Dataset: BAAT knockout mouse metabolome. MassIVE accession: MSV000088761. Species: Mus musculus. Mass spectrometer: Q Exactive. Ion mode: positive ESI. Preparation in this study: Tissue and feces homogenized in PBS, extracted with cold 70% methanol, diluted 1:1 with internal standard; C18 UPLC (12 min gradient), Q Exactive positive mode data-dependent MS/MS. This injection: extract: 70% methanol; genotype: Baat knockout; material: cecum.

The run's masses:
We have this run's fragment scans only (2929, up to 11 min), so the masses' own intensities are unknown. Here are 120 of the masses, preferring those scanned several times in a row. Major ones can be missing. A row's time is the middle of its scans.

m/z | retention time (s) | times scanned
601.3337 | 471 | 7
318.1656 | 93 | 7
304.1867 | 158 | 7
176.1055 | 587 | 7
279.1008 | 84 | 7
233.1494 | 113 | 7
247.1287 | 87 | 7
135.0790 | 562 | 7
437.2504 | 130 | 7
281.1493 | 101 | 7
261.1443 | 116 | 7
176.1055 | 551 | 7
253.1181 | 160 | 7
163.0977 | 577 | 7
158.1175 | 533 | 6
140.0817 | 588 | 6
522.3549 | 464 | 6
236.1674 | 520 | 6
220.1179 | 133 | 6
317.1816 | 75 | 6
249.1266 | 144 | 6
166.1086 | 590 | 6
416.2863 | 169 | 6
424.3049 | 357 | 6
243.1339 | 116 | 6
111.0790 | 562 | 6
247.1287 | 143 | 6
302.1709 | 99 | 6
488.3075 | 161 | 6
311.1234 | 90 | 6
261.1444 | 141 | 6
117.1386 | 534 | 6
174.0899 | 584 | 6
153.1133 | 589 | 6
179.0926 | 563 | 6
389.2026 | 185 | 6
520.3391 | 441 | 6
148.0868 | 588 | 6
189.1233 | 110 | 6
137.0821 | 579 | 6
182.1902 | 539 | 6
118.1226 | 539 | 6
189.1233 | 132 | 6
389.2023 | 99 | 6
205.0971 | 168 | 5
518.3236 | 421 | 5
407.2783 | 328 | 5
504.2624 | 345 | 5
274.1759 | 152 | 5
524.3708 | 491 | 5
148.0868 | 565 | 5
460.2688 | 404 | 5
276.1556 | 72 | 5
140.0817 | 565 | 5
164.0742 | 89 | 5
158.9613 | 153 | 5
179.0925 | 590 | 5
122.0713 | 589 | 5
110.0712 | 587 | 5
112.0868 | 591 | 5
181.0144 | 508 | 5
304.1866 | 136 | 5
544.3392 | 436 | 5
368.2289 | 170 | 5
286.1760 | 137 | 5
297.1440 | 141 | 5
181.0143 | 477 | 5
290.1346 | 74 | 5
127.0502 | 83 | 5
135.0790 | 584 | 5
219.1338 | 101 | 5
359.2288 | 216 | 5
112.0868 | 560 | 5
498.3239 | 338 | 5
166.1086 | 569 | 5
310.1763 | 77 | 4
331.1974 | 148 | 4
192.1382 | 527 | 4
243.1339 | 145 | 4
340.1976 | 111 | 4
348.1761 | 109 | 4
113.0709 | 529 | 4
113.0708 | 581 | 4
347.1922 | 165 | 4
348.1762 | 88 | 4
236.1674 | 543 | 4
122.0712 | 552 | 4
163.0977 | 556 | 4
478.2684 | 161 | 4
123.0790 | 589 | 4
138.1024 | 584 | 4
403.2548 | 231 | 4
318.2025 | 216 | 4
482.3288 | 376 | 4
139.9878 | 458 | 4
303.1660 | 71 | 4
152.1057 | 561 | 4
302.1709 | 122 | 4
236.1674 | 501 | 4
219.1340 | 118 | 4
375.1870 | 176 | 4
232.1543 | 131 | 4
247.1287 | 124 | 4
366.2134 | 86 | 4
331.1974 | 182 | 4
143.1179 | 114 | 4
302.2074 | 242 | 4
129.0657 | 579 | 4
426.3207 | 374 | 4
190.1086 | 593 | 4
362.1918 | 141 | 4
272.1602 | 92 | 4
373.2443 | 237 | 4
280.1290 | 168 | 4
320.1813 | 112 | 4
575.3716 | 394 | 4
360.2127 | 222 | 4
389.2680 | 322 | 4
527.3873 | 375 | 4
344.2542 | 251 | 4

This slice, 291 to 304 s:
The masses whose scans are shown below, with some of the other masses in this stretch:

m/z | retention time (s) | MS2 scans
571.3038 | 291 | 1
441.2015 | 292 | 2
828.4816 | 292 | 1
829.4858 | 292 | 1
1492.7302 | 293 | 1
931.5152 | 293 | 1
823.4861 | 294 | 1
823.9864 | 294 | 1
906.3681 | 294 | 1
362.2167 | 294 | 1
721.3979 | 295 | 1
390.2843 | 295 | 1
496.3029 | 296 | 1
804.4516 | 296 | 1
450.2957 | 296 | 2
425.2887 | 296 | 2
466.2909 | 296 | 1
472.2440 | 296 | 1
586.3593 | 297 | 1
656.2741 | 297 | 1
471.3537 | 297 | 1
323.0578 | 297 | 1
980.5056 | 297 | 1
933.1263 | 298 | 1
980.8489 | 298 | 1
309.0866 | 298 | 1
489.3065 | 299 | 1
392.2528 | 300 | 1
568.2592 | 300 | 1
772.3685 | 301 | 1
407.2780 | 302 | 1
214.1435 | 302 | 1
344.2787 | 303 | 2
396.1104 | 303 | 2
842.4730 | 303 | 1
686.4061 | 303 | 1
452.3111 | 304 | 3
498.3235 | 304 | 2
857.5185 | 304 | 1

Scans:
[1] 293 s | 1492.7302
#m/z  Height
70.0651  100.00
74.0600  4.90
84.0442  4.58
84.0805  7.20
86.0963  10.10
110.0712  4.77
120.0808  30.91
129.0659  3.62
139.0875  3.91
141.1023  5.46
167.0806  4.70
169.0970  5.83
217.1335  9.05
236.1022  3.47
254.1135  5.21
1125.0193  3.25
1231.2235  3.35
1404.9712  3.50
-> By mass alone: 169.0970 C8H13N2O2+, 141.1023 C7H13N2O+, 120.0808 C8H10N+, 86.0963 C5H12N+, 84.0805 C5H10N+, 70.0651 C4H8N+. Possible markers: 120.0808 (phenylalanine immonium), 70.0651 (proline immonium).

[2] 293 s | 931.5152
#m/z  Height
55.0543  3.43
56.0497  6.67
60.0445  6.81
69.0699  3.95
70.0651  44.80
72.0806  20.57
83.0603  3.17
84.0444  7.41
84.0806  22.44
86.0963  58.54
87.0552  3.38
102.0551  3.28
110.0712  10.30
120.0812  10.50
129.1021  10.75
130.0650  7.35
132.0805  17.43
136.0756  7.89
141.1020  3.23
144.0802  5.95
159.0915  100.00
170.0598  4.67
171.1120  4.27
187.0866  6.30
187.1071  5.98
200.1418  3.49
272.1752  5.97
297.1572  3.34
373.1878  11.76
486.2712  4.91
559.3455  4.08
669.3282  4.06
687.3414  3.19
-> By mass alone: 159.0915 C10H11N2+, 144.0802 C10H10N+, 136.0756 C8H10NO+, 132.0805 C9H10N+, 130.0650 C9H8N+, 129.1021 C6H13N2O+, 120.0812 C8H10N+, 110.0712 C5H8N3+, 86.0963 C5H12N+, 84.0806 C5H10N+, 84.0444 C4H6NO+, 72.0806 C4H10N+, 70.0651 C4H8N+, 60.0445 C2H6NO+, 56.0497 C3H6N+. Possible markers: 159.0915 (tryptophan immonium), 86.0963 (leucine or isoleucine immonium), 84.0806 (lysine or pipecolate immonium).

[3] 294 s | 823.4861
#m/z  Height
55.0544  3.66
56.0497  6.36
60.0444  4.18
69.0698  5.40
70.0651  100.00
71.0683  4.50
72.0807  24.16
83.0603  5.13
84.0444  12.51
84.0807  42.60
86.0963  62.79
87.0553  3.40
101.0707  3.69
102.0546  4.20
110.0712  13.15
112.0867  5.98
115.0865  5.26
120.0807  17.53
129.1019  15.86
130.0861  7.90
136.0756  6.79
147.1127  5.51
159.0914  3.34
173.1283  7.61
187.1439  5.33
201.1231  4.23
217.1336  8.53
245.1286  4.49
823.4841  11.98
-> By mass alone: 173.1283 C8H17N2O2+, 147.1127 C6H15N2O2+, 136.0756 C8H10NO+, 130.0861 C6H12NO2+, 129.1019 C6H13N2O+, 120.0807 C8H10N+, 115.0865 C5H11N2O+, 112.0867 C5H10N3+, 110.0712 C5H8N3+, 86.0963 C5H12N+, 84.0807 C5H10N+, 84.0444 C4H6NO+, 83.0603 C4H7N2+, 72.0807 C4H10N+, 70.0651 C4H8N+, 69.0698 C5H9+, 56.0497 C3H6N+. Possible markers: 120.0807 (phenylalanine immonium), 86.0963 (leucine or isoleucine immonium), 84.0807 (lysine or pipecolate immonium).

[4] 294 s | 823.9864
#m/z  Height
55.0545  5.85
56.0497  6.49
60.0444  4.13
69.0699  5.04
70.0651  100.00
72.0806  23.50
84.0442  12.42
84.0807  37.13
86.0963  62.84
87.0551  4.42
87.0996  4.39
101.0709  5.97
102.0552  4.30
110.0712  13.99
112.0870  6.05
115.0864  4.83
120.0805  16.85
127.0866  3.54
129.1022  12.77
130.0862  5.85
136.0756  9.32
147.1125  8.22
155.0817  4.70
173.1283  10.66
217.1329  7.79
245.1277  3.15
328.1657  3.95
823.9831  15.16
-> By mass alone: 173.1283 C8H17N2O2+, 147.1125 C6H15N2O2+, 136.0756 C8H10NO+, 130.0862 C6H12NO2+, 129.1022 C6H13N2O+, 120.0805 C8H10N+, 112.0870 C5H10N3+, 110.0712 C5H8N3+, 101.0709 C4H9N2O+, 86.0963 C5H12N+, 84.0807 C5H10N+, 84.0442 C4H6NO+, 72.0806 C4H10N+, 70.0651 C4H8N+, 69.0699 C5H9+, 56.0497 C3H6N+, 55.0545 C4H7+. Possible markers: 120.0805 (phenylalanine immonium), 86.0963 (leucine or isoleucine immonium), 84.0807 (lysine or pipecolate immonium).

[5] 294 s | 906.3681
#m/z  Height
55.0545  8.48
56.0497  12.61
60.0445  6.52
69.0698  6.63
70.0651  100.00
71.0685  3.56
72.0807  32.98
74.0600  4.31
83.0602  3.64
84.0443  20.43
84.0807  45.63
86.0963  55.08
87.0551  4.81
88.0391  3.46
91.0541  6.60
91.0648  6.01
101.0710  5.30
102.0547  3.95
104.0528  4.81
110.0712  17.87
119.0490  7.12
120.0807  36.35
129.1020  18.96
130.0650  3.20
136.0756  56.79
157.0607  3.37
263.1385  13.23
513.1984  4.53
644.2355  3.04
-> By mass alone: 136.0756 C8H10NO+, 129.1020 C6H13N2O+, 120.0807 C8H10N+, 110.0712 C5H8N3+, 101.0710 C4H9N2O+, 91.0541 C7H7+, 86.0963 C5H12N+, 84.0807 C5H10N+, 84.0443 C4H6NO+, 72.0807 C4H10N+, 70.0651 C4H8N+, 69.0698 C5H9+, 60.0445 C2H6NO+, 56.0497 C3H6N+, 55.0545 C4H7+. Possible markers: 136.0756 (tyrosine immonium), 120.0807 (phenylalanine immonium), 110.0712 (histidine immonium).

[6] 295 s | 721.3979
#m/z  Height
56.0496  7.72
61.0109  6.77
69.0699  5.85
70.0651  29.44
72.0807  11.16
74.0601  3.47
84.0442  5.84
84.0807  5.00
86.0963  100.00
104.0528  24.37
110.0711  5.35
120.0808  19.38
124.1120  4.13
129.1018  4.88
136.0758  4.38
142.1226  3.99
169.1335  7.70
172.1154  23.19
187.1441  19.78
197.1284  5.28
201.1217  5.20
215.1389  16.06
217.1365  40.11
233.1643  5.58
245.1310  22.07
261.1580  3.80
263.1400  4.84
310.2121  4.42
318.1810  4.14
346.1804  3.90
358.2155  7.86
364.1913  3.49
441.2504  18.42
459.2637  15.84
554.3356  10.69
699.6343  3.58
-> By mass alone: 169.1335 C9H17N2O+, 120.0808 C8H10N+, 110.0711 C5H8N3+, 86.0963 C5H12N+, 84.0442 C4H6NO+, 72.0807 C4H10N+, 70.0651 C4H8N+, 69.0699 C5H9+, 56.0496 C3H6N+. Possible markers: 120.0808 (phenylalanine immonium), 86.0963 (leucine or isoleucine immonium), 70.0651 (proline immonium).

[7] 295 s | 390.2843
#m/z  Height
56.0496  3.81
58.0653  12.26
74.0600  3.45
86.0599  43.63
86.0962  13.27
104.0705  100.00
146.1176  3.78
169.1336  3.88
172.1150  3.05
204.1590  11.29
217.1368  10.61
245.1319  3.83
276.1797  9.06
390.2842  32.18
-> Tentative composition C20H40NO6+. This scan alone may not settle the call. Confidence 0.73.
Annotated peaks:
  m/z 58.0653 C3H8N+
  m/z 86.0599 C4H8NO+
  m/z 86.0962 C5H12N+
  m/z 104.0705 C4H10NO2+
  m/z 204.1590 C10H22NO3+ loss of C10H18O3
  m/z 276.1797 C13H26NO5+ loss of C7H14O
  m/z 390.2842 precursor

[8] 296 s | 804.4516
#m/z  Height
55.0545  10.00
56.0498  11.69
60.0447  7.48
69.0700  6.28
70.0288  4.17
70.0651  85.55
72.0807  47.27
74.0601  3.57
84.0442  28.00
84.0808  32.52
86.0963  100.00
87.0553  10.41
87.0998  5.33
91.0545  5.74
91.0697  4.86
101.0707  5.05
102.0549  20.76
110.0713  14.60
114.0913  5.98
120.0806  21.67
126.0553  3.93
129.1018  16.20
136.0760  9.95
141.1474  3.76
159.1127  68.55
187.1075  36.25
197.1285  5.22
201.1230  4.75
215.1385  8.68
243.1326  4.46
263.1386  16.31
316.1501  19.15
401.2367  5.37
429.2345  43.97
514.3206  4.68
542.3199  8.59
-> Tentative composition C39H62N7O11+. Confidence 0.69.
Annotated peaks:
  m/z 55.0545 C4H7+
  m/z 56.0498 C3H6N+
  m/z 60.0447 C2H6NO+
  m/z 69.0700 C5H9+
  m/z 70.0288 C3H4NO+
  m/z 70.0651 C4H8N+
  m/z 72.0807 C4H10N+
  m/z 84.0442 C4H6NO+
  m/z 84.0808 C5H10N+
  m/z 86.0963 C5H12N+
  m/z 87.0553 C3H7N2O+
  m/z 91.0545 C7H7+
  m/z 101.0707 C4H9N2O+
  m/z 102.0549 C4H8NO2+
  m/z 110.0713 C5H8N3+
  m/z 114.0913 C6H12NO+
  m/z 120.0806 C8H10N+
  m/z 129.1018 C6H13N2O+
  m/z 136.0760 C8H10NO+
  m/z 159.1127 C7H15N2O2+
  m/z 187.1075 C8H15N2O3+
  m/z 197.1285 C10H17N2O2+
  m/z 201.1230 C9H17N2O3+
  m/z 215.1385 C10H19N2O3+
  m/z 263.1386 C14H19N2O3+
  m/z 316.1501 C13H22N3O6+
  m/z 401.2367 C17H37O10+
  m/z 429.2345 C19H33N4O7+
Ranked candidates for C39H61N7O11 [M+H]+:
  CCC(C)C(NC(=O)C(CCC(=O)O)NC(=O)C(NC(=O)C(N)CO)C(C)C)C(=O)NC(C(=O)N1CCCC1C(=O)NC(Cc1ccccc1)C(=O)O)C(C)CC (in silico) 12%
  other 88%

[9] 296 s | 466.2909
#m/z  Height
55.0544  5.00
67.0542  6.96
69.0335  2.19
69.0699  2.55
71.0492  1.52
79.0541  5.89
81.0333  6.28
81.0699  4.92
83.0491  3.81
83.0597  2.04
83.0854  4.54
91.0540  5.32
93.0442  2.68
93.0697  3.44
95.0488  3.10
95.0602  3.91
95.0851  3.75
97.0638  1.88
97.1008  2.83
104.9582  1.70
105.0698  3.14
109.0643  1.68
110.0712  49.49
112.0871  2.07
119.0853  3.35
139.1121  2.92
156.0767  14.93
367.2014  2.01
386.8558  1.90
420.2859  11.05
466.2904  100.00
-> Tentative composition C24H40N3O6+. Confidence 0.64.
Annotated peaks:
  m/z 55.0544 C4H7+
  m/z 67.0542 C5H7+
  m/z 69.0335 C4H5O+
  m/z 69.0699 C5H9+
  m/z 79.0541 C6H7+
  m/z 81.0333 C5H5O+
  m/z 81.0699 C6H9+
  m/z 83.0491 C5H7O+
  m/z 83.0597 C4H7N2+
  m/z 83.0854 C6H11+
  m/z 91.0540 C7H7+
  m/z 93.0442 C5H5N2+
  m/z 93.0697 C7H9+
  m/z 95.0488 C6H7O+
  m/z 95.0602 C5H7N2+
  m/z 95.0851 C7H11+
  m/z 97.1008 C7H13+
  m/z 105.0698 C8H9+
  m/z 110.0712 C5H8N3+
  m/z 112.0871 C5H10N3+
  m/z 119.0853 C9H11+
  m/z 139.1121 C9H15O+
  m/z 156.0767 C6H10N3O2+
  m/z 367.2014 C22H27N2O3+
  m/z 420.2859 C23H38N3O4+ loss of CH2O2
  m/z 466.2904 precursor

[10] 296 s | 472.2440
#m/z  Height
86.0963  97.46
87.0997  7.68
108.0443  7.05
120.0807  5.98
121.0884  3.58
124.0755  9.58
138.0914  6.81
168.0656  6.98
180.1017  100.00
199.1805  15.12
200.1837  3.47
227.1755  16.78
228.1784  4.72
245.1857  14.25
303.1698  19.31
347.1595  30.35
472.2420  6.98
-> Tentative composition C25H34N3O6+. Another ion of the same compound would help confirm this. Confidence 0.80.
Annotated peaks:
  m/z 86.0963 C5H12N+
  m/z 108.0443 C6H6NO+
  m/z 120.0807 C8H10N+
  m/z 124.0755 C7H10NO+
  m/z 138.0914 C8H12NO+
  m/z 168.0656 C8H10NO3+
  m/z 180.1017 C10H14NO2+
  m/z 199.1805 C11H23N2O+
  m/z 227.1755 C12H23N2O2+
  m/z 245.1857 C12H25N2O3+
  m/z 303.1698 C17H23N2O3+ loss of C8H11NO3
  m/z 347.1595 C18H23N2O5+ loss of C7H11NO
  m/z 472.2420 precursor

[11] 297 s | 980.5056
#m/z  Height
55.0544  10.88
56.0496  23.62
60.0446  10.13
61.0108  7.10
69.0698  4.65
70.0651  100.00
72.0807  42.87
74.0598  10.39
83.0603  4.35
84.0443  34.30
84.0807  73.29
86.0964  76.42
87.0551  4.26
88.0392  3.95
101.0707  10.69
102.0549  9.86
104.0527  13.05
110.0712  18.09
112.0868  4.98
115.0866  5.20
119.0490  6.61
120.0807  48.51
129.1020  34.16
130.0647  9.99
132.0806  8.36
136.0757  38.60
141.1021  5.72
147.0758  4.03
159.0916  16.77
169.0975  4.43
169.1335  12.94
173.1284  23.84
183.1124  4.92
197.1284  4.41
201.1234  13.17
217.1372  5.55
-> By mass alone: 173.1284 C8H17N2O2+, 169.1335 C9H17N2O+, 159.0916 C10H11N2+, 141.1021 C7H13N2O+, 136.0757 C8H10NO+, 132.0806 C9H10N+, 130.0647 C9H8N+, 129.1020 C6H13N2O+, 120.0807 C8H10N+, 115.0866 C5H11N2O+, 110.0712 C5H8N3+, 102.0549 C4H8NO2+, 101.0707 C4H9N2O+, 86.0964 C5H12N+, 84.0807 C5H10N+, 84.0443 C4H6NO+, 74.0598 C3H8NO+, 72.0807 C4H10N+, 70.0651 C4H8N+, 60.0446 C2H6NO+, 56.0496 C3H6N+, 55.0544 C4H7+. Possible markers: 159.0916 (tryptophan immonium), 136.0757 (tyrosine immonium), 120.0807 (phenylalanine immonium).

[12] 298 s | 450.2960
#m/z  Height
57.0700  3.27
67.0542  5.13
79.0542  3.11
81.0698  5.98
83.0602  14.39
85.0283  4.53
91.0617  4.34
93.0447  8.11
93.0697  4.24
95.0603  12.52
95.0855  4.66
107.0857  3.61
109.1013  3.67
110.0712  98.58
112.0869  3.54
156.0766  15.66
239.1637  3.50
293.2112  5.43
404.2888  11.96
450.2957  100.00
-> Ion C24H40N3O5+, likely [M+H]+ of C24H39N3O5; structure open. Confidence 0.77.
Annotated peaks:
  m/z 67.0542 C5H7+
  m/z 81.0698 C6H9+
  m/z 83.0602 C4H7N2+
  m/z 85.0283 C4H5O2+
  m/z 93.0447 C5H5N2+
  m/z 93.0697 C7H9+
  m/z 95.0603 C5H7N2+
  m/z 95.0855 C7H11+
  m/z 110.0712 C5H8N3+
  m/z 156.0766 C6H10N3O2+
  m/z 293.2112 C18H29O3+ loss of C6H11N3O2
  m/z 450.2957 precursor

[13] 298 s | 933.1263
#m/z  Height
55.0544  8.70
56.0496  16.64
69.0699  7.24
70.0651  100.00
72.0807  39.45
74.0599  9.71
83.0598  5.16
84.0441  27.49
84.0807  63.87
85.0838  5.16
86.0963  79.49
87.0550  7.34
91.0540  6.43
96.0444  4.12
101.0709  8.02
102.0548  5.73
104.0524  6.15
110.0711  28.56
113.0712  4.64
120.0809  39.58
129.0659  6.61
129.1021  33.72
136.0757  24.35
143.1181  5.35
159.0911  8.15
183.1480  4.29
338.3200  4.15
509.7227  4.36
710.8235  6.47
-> By mass alone: 159.0911 C10H11N2+, 143.1181 C7H15N2O+, 136.0757 C8H10NO+, 129.1021 C6H13N2O+, 129.0659 C5H9N2O2+, 120.0809 C8H10N+, 110.0711 C5H8N3+, 102.0548 C4H8NO2+, 101.0709 C4H9N2O+, 91.0540 C7H7+, 87.0550 C3H7N2O+, 86.0963 C5H12N+, 84.0807 C5H10N+, 84.0441 C4H6NO+, 83.0598 C4H7N2+, 74.0599 C3H8NO+, 72.0807 C4H10N+, 70.0651 C4H8N+, 69.0699 C5H9+, 56.0496 C3H6N+, 55.0544 C4H7+. Possible markers: 136.0757 (tyrosine immonium), 120.0809 (phenylalanine immonium), 110.0711 (histidine immonium).

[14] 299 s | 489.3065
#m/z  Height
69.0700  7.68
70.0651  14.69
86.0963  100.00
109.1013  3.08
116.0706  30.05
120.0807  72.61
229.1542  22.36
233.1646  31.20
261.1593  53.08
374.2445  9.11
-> Ion C26H41N4O5+, likely [M+H]+ of C26H40N4O5; structure open. Confidence 1.00. Likely class: Polypeptides.
Annotated peaks:
  m/z 69.0700 C5H9+
  m/z 70.0651 C4H8N+
  m/z 86.0963 C5H12N+
  m/z 116.0706 C5H10NO2+
  m/z 120.0807 C8H10N+
  m/z 229.1542 C11H21N2O3+
  m/z 233.1646 C14H21N2O+
  m/z 261.1593 C15H21N2O2+
  m/z 374.2445 C21H32N3O3+ loss of C5H9NO2
Ranked candidates for C26H40N4O5 [M+H]+:
  CCC(C)C(N)C(=O)NC(Cc1ccccc1)C(=O)NC(C(=O)N1CCCC1C(=O)O)C(C)CC (in silico) 9%
  CCC(C)C(N)C(=O)NC(Cc1ccccc1)C(=O)NC(CC(C)C)C(=O)N1CCCC1C(=O)O (in silico) 3%
  CCC(C)C(NC(=O)C(Cc1ccccc1)NC(=O)C(N)CC(C)C)C(=O)N1CCCC1C(=O)O (in silico) 3%
  other 85%

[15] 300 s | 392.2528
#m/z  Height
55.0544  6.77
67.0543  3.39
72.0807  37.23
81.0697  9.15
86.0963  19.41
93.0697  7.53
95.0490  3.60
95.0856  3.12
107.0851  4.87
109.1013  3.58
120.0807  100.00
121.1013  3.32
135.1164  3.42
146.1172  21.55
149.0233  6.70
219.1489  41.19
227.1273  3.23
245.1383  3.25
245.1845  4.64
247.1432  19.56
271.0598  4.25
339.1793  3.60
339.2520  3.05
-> Ion C21H34N3O4+, likely [M+H]+ of C21H33N3O4; structure open. Confidence 0.90.
Annotated peaks:
  m/z 55.0544 C4H7+
  m/z 72.0807 C4H10N+
  m/z 81.0697 C6H9+
  m/z 86.0963 C5H12N+
  m/z 93.0697 C7H9+
  m/z 107.0851 C8H11+
  m/z 120.0807 C8H10N+
  m/z 146.1172 C7H16NO2+
  m/z 149.0233 C8H5O3+
  m/z 219.1489 C13H19N2O+ loss of C8H15NO3
  m/z 247.1432 C14H19N2O2+ loss of C7H15NO2

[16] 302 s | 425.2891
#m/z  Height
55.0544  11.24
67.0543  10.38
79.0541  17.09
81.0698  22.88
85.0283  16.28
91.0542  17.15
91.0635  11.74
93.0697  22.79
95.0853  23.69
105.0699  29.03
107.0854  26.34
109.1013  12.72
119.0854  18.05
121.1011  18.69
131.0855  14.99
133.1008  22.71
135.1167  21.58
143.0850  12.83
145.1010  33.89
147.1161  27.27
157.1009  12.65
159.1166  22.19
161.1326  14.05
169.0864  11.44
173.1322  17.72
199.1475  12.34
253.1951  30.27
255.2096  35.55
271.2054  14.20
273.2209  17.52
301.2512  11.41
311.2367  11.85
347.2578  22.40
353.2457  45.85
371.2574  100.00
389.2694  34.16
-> Ion C24H41O6+, likely [M+H]+ of C24H40O6; structure open. Confidence 0.95.
Annotated peaks:
  m/z 55.0544 C4H7+
  m/z 67.0543 C5H7+
  m/z 79.0541 C6H7+
  m/z 81.0698 C6H9+
  m/z 85.0283 C4H5O2+
  m/z 91.0542 C7H7+
  m/z 93.0697 C7H9+
  m/z 95.0853 C7H11+
  m/z 105.0699 C8H9+
  m/z 107.0854 C8H11+
  m/z 109.1013 C8H13+
  m/z 119.0854 C9H11+
  m/z 121.1011 C9H13+
  m/z 131.0855 C10H11+
  m/z 133.1008 C10H13+
  m/z 135.1167 C10H15+
  m/z 143.0850 C11H11+
  m/z 145.1010 C11H13+
  m/z 147.1161 C11H15+
  m/z 157.1009 C12H13+
  m/z 159.1166 C12H15+
  m/z 161.1326 C12H17+
  m/z 169.0864 C9H13O3+
  m/z 173.1322 C13H17+
  m/z 199.1475 C15H19+
  m/z 273.2209 C19H29O+ loss of C5H12O5
  m/z 301.2512 C21H33O+ loss of C3H8O5
  m/z 311.2367 C22H31O+
  m/z 347.2578 C22H35O3+ loss of C2H6O3
  m/z 371.2574 C24H35O3+ loss of 3 H2O
  m/z 389.2694 C24H37O4+ loss of 2 H2O
Ranked candidates for C24H40O6 [M+H]+:
  3a,7b,21-Trihydroxy-5b-cholanoic acid, CC12CCC(O)CC1CC(O)C1C2CCC2(C)C(C(O)C(O)CCC(=O)O)CCC12 10%
  other 90%

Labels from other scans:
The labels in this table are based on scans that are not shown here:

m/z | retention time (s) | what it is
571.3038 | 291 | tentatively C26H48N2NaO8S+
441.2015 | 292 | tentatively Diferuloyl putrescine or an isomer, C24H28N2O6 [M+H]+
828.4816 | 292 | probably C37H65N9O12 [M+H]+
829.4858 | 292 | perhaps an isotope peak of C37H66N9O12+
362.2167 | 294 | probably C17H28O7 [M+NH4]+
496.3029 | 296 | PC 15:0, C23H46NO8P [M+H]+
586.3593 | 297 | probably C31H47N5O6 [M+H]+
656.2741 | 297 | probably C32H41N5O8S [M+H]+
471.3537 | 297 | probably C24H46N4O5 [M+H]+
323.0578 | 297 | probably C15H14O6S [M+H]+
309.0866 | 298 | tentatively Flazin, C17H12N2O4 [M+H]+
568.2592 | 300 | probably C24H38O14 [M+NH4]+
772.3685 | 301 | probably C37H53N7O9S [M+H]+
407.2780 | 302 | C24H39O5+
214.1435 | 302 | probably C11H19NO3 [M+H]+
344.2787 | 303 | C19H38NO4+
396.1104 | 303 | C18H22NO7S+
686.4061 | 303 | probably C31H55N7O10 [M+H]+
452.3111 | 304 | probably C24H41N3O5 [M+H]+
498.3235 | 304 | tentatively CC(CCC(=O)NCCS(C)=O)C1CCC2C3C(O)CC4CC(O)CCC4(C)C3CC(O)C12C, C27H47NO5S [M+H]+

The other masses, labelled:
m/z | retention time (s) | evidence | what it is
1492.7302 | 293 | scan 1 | unknown
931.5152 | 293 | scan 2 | unknown
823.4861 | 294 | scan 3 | unknown
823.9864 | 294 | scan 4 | unknown
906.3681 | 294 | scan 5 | unknown
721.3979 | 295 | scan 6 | unknown
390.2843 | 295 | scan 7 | tentatively C20H40NO6+
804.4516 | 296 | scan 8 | tentatively C39H62N7O11+
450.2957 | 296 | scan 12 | probably C24H39N3O5 [M+H]+
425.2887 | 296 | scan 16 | probably C24H40O6 [M+H]+
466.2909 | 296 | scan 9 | tentatively C24H40N3O6+
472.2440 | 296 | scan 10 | tentatively C25H34N3O6+
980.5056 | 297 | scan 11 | unknown
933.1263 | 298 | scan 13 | unknown
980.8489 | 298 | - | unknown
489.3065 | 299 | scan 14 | probably C26H40N4O5 [M+H]+
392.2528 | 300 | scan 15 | probably C21H33N3O4 [M+H]+
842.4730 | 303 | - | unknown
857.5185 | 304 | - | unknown